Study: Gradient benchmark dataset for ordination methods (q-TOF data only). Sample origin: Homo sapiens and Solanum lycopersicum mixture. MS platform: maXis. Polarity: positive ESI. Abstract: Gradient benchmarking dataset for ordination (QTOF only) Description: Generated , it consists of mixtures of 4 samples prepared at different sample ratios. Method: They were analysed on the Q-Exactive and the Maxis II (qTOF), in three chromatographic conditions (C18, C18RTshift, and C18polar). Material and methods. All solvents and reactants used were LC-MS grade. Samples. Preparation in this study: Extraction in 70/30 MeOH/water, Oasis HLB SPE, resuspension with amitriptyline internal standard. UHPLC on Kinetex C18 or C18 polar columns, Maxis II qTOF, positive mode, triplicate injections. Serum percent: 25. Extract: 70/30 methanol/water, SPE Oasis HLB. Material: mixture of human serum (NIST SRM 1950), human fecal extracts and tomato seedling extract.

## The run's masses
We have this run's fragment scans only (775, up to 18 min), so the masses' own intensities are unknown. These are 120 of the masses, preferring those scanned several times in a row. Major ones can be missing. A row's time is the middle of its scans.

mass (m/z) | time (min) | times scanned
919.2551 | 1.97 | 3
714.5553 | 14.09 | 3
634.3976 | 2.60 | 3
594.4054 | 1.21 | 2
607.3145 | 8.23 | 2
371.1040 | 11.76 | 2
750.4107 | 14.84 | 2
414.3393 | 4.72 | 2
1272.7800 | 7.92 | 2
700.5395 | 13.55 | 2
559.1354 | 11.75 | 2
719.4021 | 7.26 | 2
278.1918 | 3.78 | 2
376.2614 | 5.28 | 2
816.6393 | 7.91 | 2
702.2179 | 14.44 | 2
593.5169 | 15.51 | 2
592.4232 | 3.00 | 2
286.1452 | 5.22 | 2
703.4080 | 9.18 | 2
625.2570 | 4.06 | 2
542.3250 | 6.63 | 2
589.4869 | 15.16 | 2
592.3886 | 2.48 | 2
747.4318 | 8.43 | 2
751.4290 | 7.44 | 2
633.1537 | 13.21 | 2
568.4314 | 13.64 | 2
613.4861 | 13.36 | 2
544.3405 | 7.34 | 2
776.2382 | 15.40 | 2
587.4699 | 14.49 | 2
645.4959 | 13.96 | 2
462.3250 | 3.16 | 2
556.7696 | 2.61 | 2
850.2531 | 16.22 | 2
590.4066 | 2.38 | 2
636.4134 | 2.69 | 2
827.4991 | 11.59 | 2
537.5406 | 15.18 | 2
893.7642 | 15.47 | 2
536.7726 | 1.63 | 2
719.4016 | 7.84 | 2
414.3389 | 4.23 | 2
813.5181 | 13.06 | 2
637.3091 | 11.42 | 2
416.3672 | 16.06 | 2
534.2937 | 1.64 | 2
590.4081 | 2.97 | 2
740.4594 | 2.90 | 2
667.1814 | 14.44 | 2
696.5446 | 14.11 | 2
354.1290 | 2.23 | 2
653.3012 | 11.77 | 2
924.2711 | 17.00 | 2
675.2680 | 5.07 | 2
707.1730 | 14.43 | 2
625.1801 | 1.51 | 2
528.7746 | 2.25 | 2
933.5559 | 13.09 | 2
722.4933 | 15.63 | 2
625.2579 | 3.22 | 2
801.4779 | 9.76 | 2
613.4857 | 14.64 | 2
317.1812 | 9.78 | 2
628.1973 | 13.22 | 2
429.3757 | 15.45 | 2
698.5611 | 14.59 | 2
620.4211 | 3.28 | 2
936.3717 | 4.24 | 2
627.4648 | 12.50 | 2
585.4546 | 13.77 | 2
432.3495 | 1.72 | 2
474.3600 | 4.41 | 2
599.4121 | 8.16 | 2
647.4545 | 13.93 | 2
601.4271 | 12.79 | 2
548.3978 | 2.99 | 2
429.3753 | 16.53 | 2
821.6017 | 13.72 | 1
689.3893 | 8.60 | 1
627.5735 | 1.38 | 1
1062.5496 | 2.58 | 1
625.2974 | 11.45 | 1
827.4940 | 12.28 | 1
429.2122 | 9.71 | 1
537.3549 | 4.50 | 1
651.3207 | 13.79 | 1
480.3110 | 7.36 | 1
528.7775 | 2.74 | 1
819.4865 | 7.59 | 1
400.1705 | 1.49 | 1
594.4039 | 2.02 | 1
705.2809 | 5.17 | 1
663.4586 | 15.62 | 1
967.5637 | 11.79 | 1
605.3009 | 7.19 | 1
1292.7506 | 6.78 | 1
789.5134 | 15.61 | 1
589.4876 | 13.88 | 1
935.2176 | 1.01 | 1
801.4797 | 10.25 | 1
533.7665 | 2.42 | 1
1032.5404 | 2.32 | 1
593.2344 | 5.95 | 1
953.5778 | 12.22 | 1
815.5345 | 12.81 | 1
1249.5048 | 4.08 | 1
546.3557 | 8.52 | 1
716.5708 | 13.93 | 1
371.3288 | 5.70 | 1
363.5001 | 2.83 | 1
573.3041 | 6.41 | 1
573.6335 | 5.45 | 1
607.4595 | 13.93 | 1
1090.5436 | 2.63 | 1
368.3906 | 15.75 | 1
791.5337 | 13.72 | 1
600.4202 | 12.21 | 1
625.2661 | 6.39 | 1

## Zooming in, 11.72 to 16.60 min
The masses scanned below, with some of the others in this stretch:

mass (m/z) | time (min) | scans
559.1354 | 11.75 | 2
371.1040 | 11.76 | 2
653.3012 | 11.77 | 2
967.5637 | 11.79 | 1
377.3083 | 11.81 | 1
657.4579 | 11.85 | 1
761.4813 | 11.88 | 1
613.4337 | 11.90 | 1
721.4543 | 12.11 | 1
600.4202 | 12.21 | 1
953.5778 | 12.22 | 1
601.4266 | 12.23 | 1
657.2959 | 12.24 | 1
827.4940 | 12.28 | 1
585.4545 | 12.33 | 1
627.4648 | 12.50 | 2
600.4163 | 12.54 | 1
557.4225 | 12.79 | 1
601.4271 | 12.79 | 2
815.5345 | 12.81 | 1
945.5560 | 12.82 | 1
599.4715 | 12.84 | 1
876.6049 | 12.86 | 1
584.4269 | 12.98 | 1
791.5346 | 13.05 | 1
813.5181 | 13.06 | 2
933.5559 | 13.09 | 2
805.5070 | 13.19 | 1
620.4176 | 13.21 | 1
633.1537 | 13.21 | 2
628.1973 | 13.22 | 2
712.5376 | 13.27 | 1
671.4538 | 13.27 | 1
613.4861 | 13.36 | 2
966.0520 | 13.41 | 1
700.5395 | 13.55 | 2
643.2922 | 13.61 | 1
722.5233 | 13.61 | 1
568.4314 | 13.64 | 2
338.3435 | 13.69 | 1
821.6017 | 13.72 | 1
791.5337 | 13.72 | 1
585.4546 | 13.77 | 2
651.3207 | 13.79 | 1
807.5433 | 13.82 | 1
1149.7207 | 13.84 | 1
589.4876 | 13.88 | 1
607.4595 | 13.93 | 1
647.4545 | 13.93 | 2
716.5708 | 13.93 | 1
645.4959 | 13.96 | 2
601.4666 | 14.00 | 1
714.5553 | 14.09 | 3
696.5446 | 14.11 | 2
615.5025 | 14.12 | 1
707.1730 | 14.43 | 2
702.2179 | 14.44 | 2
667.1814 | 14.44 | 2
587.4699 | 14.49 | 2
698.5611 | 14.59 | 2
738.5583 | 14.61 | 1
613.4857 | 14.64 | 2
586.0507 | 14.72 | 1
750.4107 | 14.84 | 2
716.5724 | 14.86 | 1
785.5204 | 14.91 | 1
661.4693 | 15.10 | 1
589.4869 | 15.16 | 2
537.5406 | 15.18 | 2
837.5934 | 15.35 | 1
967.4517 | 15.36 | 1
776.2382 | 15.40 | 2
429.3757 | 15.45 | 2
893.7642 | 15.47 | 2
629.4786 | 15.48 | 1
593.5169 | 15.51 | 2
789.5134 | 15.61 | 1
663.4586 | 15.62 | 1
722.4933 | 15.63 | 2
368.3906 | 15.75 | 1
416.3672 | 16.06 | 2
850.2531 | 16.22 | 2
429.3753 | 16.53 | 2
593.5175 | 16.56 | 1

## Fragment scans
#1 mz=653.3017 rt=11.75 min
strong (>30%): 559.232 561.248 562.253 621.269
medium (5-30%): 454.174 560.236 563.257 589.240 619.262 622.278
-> Ion C37H41N4O7+, likely [M+H]+ of C37H40N4O7; structure open. Estimated probability 0.91.
Structure candidates for C37H40N4O7 [M+H]+, most likely first: C=Cc1c2[nH]c(c1C)C=C1N=C(C(=C(O)C(=O)OC)C3=NC(=CC4=NC(=C2)C(C)=C4CC)C(C)=C3C(=O)OC)C(CCC(=O)OC)C1C: 0.14; C=Cc1c(C)c2cc3nc(c4c5nc(cc6[nH]c(cc1[nH]2)c(C)c6CC)C(C)=C5C(=O)OC4(OC)C(=O)OC)C(CCC(=O)OC)C3C: 0.09; C=CC1=C(C)C2=NC1=Cc1[nH]c(c(CC)c1C)C=C1N=C(C(C(=O)OC)=C1C)C(C(=O)OC)=C1N=C(C2=CO)C(C)C1CCC(=O)OC: 0.08; something else: 0.69
Fragment ions: m/z 621.269 C36H37N4O6+ loss of CH4O; m/z 622.278 C36H38N4O6+•

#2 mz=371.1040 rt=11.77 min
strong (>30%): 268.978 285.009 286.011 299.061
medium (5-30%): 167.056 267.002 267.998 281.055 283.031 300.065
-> Reads as siloxane background ion. Estimated probability 0.95.

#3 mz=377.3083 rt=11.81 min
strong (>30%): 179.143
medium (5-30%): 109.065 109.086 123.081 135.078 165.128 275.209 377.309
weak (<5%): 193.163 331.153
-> Ranked ion formulas (unconfirmed): C24H41O3+ 0.57. Assuming C24H41O3+: fragments: 179.143 C12H19O+, 165.128 C11H17O+, 123.081 C8H11O+, 109.065 C7H9O+.

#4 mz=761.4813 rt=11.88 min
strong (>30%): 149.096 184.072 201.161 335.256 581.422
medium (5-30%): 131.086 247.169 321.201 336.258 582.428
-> Low-mass fragments fit 131.086 C10H11+.

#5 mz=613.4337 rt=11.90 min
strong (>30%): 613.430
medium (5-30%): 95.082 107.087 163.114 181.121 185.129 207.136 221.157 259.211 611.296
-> Low-mass fragments fit 107.087 C8H11+.

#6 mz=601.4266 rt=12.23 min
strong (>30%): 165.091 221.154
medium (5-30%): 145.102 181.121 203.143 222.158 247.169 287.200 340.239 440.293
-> Tentative composition C40H57O4+. Estimated probability 0.79.
Fragment ions: m/z 145.102 C11H13+; m/z 165.091 C10H13O2+; m/z 203.143 C14H19O+; m/z 221.154 C14H21O2+; m/z 247.169 C16H23O2+; m/z 287.200 C19H27O2+; m/z 340.239 C23H32O2+•; m/z 440.293 C28H40O4+•

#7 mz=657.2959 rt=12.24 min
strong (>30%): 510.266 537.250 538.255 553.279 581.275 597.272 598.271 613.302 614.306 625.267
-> Neutral losses: CH4O to 625.267, CO2 to 613.302, C2H4O2 to 597.272.

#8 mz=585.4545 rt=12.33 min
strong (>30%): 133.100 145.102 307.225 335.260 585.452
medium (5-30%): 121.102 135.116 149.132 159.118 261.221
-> Composition C37H61O5+; not identified further. Estimated probability 1.00. Likely class: Glycerolipids.
Fragment ions: m/z 121.102 C9H13+; m/z 133.100 C10H13+; m/z 135.116 C10H15+; m/z 145.102 C11H13+; m/z 149.132 C11H17+; m/z 159.118 C12H15+; m/z 261.221 C18H29O+; m/z 307.225 C19H31O3+; m/z 335.260 C21H35O3+; m/z 585.452 C37H61O5+ (precursor)

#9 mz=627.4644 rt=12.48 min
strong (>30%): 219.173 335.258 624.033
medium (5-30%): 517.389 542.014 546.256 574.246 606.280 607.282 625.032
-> No annotation.

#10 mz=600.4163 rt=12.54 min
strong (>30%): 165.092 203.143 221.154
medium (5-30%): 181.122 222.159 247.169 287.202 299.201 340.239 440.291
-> Unknown.

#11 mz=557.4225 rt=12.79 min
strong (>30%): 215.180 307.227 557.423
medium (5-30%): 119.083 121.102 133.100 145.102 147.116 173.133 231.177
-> Tentative composition C35H57O5+.
Fragment ions: m/z 121.102 C9H13+; m/z 145.102 C11H13+; m/z 147.116 C11H15+; m/z 173.133 C13H17+; m/z 215.180 C16H23+; m/z 307.227 C19H31O3+; m/z 557.423 C35H57O5+ (precursor)

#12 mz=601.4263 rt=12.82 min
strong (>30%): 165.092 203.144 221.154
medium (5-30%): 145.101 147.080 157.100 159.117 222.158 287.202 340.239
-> Composition C40H57O4+; not identified further. Estimated probability 1.00.
Fragment ions: m/z 145.101 C11H13+; m/z 147.080 C10H11O+; m/z 159.117 C12H15+; m/z 165.092 C10H13O2+; m/z 203.144 C14H19O+; m/z 221.154 C14H21O2+; m/z 287.202 C19H27O2+; m/z 340.239 C23H32O2+•

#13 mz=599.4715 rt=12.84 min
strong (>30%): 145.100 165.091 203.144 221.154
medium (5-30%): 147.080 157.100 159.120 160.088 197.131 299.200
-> Tentative composition C38H63O5+. This scan alone may not settle the call. Estimated probability 0.81.
Fragment ions: m/z 147.080 C10H11O+; m/z 160.088 C11H12O+•; m/z 165.091 C10H13O2+; m/z 203.144 C14H19O+; m/z 221.154 C14H21O2+; m/z 299.200 C20H27O2+

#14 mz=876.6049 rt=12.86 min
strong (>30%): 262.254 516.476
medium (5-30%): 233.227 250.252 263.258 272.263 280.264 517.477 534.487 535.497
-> Tentatively the lipid Hex2Cer 34:2;O3 (C46H85NO14, [M+H]+). Estimated probability 0.90.
Fragment ions: m/z 233.227 C17H29+; m/z 250.252 C17H32N+; m/z 262.254 C18H32N+; m/z 280.264 C18H34NO+; m/z 516.476 C34H62NO2+; m/z 534.487 C34H64NO3+

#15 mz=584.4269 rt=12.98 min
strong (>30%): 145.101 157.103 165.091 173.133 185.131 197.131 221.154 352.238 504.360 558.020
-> Low-mass fragments fit 173.133 C13H17+, 145.101 C11H13+.

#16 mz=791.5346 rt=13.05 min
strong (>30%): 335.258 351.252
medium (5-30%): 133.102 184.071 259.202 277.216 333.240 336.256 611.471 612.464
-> Tentative composition C45H75O11+. This scan alone may not settle the call. Estimated probability 0.71.
Structure candidates for C45H74O11 [M+H]+, most likely first: oligomycin A, CCC1C=CC=CCC(C)C(O)C(C)(O)C(=O)C(C)C(O)C(C)C(=O)C(C)C(O)C(C)C=CC(=O)OC2C(C)C(CC1)OC1(CCC(C)C(CC(C)O)O1)C2C: 0.14; something else: 0.86
Fragment ions: m/z 133.102 C10H13+; m/z 277.216 C18H29O2+; m/z 335.258 C21H35O3+; m/z 351.252 C21H35O4+; m/z 611.471 C39H63O5+ loss of C6H12O6; m/z 612.464 C35H64O8+•

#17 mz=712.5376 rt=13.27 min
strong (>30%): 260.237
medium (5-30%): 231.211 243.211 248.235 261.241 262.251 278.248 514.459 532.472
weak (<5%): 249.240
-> Ion C40H74NO9+, likely [M+H]+ of C40H73NO9; structure open. Estimated probability 0.96.
Fragment ions: m/z 231.211 C17H27+; m/z 243.211 C18H27+; m/z 260.237 C18H30N+; m/z 278.248 C18H32NO+; m/z 532.472 C34H62NO3+ loss of C6H12O6

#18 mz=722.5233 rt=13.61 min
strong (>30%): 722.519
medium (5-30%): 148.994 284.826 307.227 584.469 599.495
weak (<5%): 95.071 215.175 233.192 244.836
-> Likely the lipid HexCer 33:2;O3 (C39H73NO9, [M+Na]+). This ion alone may not settle the call. Estimated probability 0.89.
Fragment ions: m/z 307.227 C19H31O3+; m/z 599.495 C38H65NO4+•; m/z 722.519 C39H73NNaO9+ (precursor)

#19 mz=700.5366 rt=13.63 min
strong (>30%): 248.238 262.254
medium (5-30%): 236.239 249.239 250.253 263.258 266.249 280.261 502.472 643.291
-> Appears at about the same time as scan 18, and the two masses fit one molecule, C39H73NO9, as [M+Na]+ there and [M+H]+ here. Likely the lipid HexCer 33:2;O3 (C39H73NO9, [M+H]+). Estimated probability 0.89.
Fragment ions: m/z 236.239 C16H30N+; m/z 248.238 C17H30N+; m/z 250.253 C17H32N+; m/z 262.254 C18H32N+; m/z 266.249 C17H32NO+

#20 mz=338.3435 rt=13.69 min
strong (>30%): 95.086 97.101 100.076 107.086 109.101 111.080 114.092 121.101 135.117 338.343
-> Level 3: C22H43NO | [M+H]+ | FA 22:1 amide or isomer. The chain is known only by its carbons and double bonds.
Fragment ions: m/z 95.086 C7H11+; m/z 97.101 C7H13+; m/z 100.076 C5H10NO+; m/z 107.086 C8H11+; m/z 109.101 C8H13+; m/z 114.092 C6H12NO+; m/z 121.101 C9H13+; m/z 135.117 C10H15+; m/z 338.343 C22H44NO+ (precursor)

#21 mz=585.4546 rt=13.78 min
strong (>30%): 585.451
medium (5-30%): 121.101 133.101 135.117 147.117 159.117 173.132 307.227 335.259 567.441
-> Composition C37H61O5+; not identified further. Estimated probability 1.00.
Fragment ions: m/z 121.101 C9H13+; m/z 133.101 C10H13+; m/z 135.117 C10H15+; m/z 147.117 C11H15+; m/z 159.117 C12H15+; m/z 173.132 C13H17+; m/z 307.227 C19H31O3+; m/z 335.259 C21H35O3+; m/z 567.441 C37H59O4+ loss of H2O; m/z 585.451 C37H61O5+ (precursor)

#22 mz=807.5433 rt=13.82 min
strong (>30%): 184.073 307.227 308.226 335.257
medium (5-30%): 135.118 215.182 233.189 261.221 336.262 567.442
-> Low-mass fragments fit 135.118 C10H15+.

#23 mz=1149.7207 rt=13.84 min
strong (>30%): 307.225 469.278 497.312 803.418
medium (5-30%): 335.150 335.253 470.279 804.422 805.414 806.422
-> No confident match or formula.

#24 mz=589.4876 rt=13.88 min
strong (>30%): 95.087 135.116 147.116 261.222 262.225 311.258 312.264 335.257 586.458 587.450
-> Ion C37H65O5+, likely [M+H]+ of C37H64O5; structure open.

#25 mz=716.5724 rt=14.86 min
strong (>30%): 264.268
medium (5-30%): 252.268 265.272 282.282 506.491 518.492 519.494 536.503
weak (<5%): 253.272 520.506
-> Lipid HexCer 34:1;O3 (C40H77NO9, [M+H]+); chains and positions are not fixed. Estimated probability 0.95.
Fragment ions: m/z 252.268 C17H34N+; m/z 264.268 C18H34N+; m/z 506.491 C33H64NO2+; m/z 518.492 C34H64NO2+ loss of C6H14O7; m/z 536.503 C34H66NO3+ loss of C6H12O6

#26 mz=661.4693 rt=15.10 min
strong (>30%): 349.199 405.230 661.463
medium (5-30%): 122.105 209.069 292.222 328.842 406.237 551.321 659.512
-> Tentative composition C37H66NaO8+. This scan alone may not settle the call.

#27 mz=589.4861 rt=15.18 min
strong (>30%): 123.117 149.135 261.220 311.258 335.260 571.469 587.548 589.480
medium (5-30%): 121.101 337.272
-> Ion C37H65O5+, likely [M+H]+ of C37H64O5; structure open. Estimated probability 0.98.
Fragment ions: m/z 121.101 C9H13+; m/z 123.117 C9H15+; m/z 261.220 C18H29O+; m/z 311.258 C19H35O3+; m/z 335.260 C21H35O3+; m/z 337.272 C21H37O3+; m/z 589.480 C37H65O5+ (precursor)

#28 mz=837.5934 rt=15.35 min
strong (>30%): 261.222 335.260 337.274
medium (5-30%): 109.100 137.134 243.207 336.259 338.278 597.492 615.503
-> Not annotated.

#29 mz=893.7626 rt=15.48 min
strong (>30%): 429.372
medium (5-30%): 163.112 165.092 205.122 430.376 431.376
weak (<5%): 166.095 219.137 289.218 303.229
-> Composition C58H101O6+; not identified further. Estimated probability 0.97.
Fragment ions: m/z 163.112 C11H15O+; m/z 165.092 C10H13O2+; m/z 205.122 C13H17O2+; m/z 219.137 C14H19O2+; m/z 429.372 C29H49O2+

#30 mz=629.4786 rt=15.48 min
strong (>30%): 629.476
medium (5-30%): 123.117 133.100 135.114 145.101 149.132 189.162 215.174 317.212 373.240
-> Low-mass fragments fit 149.132 C11H17+, 145.101 C11H13+, 123.117 C9H15+.

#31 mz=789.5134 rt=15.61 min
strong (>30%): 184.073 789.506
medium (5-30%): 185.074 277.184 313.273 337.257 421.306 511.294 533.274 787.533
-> No annotation.

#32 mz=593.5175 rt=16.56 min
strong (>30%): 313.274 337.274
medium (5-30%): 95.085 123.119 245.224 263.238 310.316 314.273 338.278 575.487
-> Ranked ion formulas (unconfirmed): C37H69O5+ 0.59. Top candidate: [M+H]+ of C37H68O5. Assuming C37H69O5+: assigned ions: 337.274 C21H37O3+, 313.274 C19H37O3+, 263.238 C18H31O+, 95.085 C7H11+.

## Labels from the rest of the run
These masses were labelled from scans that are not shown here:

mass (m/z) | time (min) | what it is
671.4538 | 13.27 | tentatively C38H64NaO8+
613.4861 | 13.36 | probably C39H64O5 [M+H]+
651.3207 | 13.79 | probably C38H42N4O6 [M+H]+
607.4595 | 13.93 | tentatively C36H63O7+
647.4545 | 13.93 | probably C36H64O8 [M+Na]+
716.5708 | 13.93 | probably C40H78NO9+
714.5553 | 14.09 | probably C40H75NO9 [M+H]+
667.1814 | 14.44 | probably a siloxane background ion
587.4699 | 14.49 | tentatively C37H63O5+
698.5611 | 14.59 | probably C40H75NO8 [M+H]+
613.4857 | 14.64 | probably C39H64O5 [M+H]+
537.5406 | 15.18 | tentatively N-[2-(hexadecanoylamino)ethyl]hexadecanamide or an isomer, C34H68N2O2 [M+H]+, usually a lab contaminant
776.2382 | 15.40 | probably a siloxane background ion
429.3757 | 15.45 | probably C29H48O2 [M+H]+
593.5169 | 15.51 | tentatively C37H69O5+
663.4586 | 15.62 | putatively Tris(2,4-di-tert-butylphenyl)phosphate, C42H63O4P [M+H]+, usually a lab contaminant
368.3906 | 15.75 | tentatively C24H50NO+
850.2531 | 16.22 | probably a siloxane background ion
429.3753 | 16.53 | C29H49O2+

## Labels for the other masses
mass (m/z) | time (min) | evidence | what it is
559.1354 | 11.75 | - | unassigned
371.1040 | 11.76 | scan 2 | probably a siloxane background ion
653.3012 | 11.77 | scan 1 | probably C37H40N4O7 [M+H]+
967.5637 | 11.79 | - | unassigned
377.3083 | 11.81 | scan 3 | unassigned
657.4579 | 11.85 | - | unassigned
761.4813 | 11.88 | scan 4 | unassigned
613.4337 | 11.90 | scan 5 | unassigned
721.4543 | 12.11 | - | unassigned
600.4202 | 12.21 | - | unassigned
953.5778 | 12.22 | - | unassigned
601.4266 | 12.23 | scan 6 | tentatively C40H57O4+
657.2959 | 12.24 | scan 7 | unassigned
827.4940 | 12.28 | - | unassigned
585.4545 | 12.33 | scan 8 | C37H61O5+
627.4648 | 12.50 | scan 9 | unassigned
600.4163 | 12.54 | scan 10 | unassigned
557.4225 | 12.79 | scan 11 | tentatively C35H57O5+
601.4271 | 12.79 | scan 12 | C40H57O4+
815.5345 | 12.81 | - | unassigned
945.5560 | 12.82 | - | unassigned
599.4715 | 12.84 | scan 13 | tentatively C38H63O5+
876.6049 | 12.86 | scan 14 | tentatively Hex2Cer 34:2;O3, C46H85NO14 [M+H]+
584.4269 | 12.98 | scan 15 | unassigned
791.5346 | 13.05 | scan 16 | tentatively C45H75O11+
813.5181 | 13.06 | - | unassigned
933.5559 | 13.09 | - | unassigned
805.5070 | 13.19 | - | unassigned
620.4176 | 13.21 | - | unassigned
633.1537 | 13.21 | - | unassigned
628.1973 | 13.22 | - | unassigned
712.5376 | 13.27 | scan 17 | probably C40H73NO9 [M+H]+
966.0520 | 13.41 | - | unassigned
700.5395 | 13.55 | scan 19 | likely HexCer 33:2;O3, C39H73NO9 [M+H]+
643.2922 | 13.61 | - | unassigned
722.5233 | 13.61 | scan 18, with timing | probably [M+Na]+ of the molecule that gives 700.5395 (likely HexCer 33:2;O3)
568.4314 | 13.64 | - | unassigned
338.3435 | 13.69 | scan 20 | tentatively FA 22:1 amide or an isomer, C22H43NO [M+H]+, usually a lab contaminant
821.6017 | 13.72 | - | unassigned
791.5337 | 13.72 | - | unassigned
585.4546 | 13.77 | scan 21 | C37H61O5+
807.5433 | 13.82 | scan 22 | unassigned
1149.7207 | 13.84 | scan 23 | unassigned
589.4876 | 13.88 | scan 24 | probably C37H64O5 [M+H]+
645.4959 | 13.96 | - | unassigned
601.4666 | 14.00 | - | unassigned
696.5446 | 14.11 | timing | probably [M+H-H2O]+ of the molecule that gives 714.5553 (C40H75NO9)
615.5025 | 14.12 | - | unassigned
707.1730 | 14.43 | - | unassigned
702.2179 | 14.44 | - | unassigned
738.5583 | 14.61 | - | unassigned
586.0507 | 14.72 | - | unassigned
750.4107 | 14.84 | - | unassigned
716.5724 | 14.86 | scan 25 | HexCer 34:1;O3, C40H77NO9 [M+H]+
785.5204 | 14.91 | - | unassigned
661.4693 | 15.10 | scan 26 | tentatively C37H66NaO8+
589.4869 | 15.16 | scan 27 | probably C37H64O5 [M+H]+
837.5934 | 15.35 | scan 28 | unassigned
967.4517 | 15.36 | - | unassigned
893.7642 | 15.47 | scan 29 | C58H101O6+
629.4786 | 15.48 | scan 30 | unassigned
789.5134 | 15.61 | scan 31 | unassigned
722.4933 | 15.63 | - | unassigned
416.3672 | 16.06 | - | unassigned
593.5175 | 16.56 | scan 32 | unassigned

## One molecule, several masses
- At 13.55 min, 2 masses probably come from one molecule, likely HexCer 33:2;O3 (C39H73NO9): 700.5395 [M+H]+ and 722.5233 [M+Na]+.
- At 14.09 min, 2 masses probably come from one molecule, C40H75NO9: 714.5553 [M+H]+ and 696.5446 [M+H-H2O]+.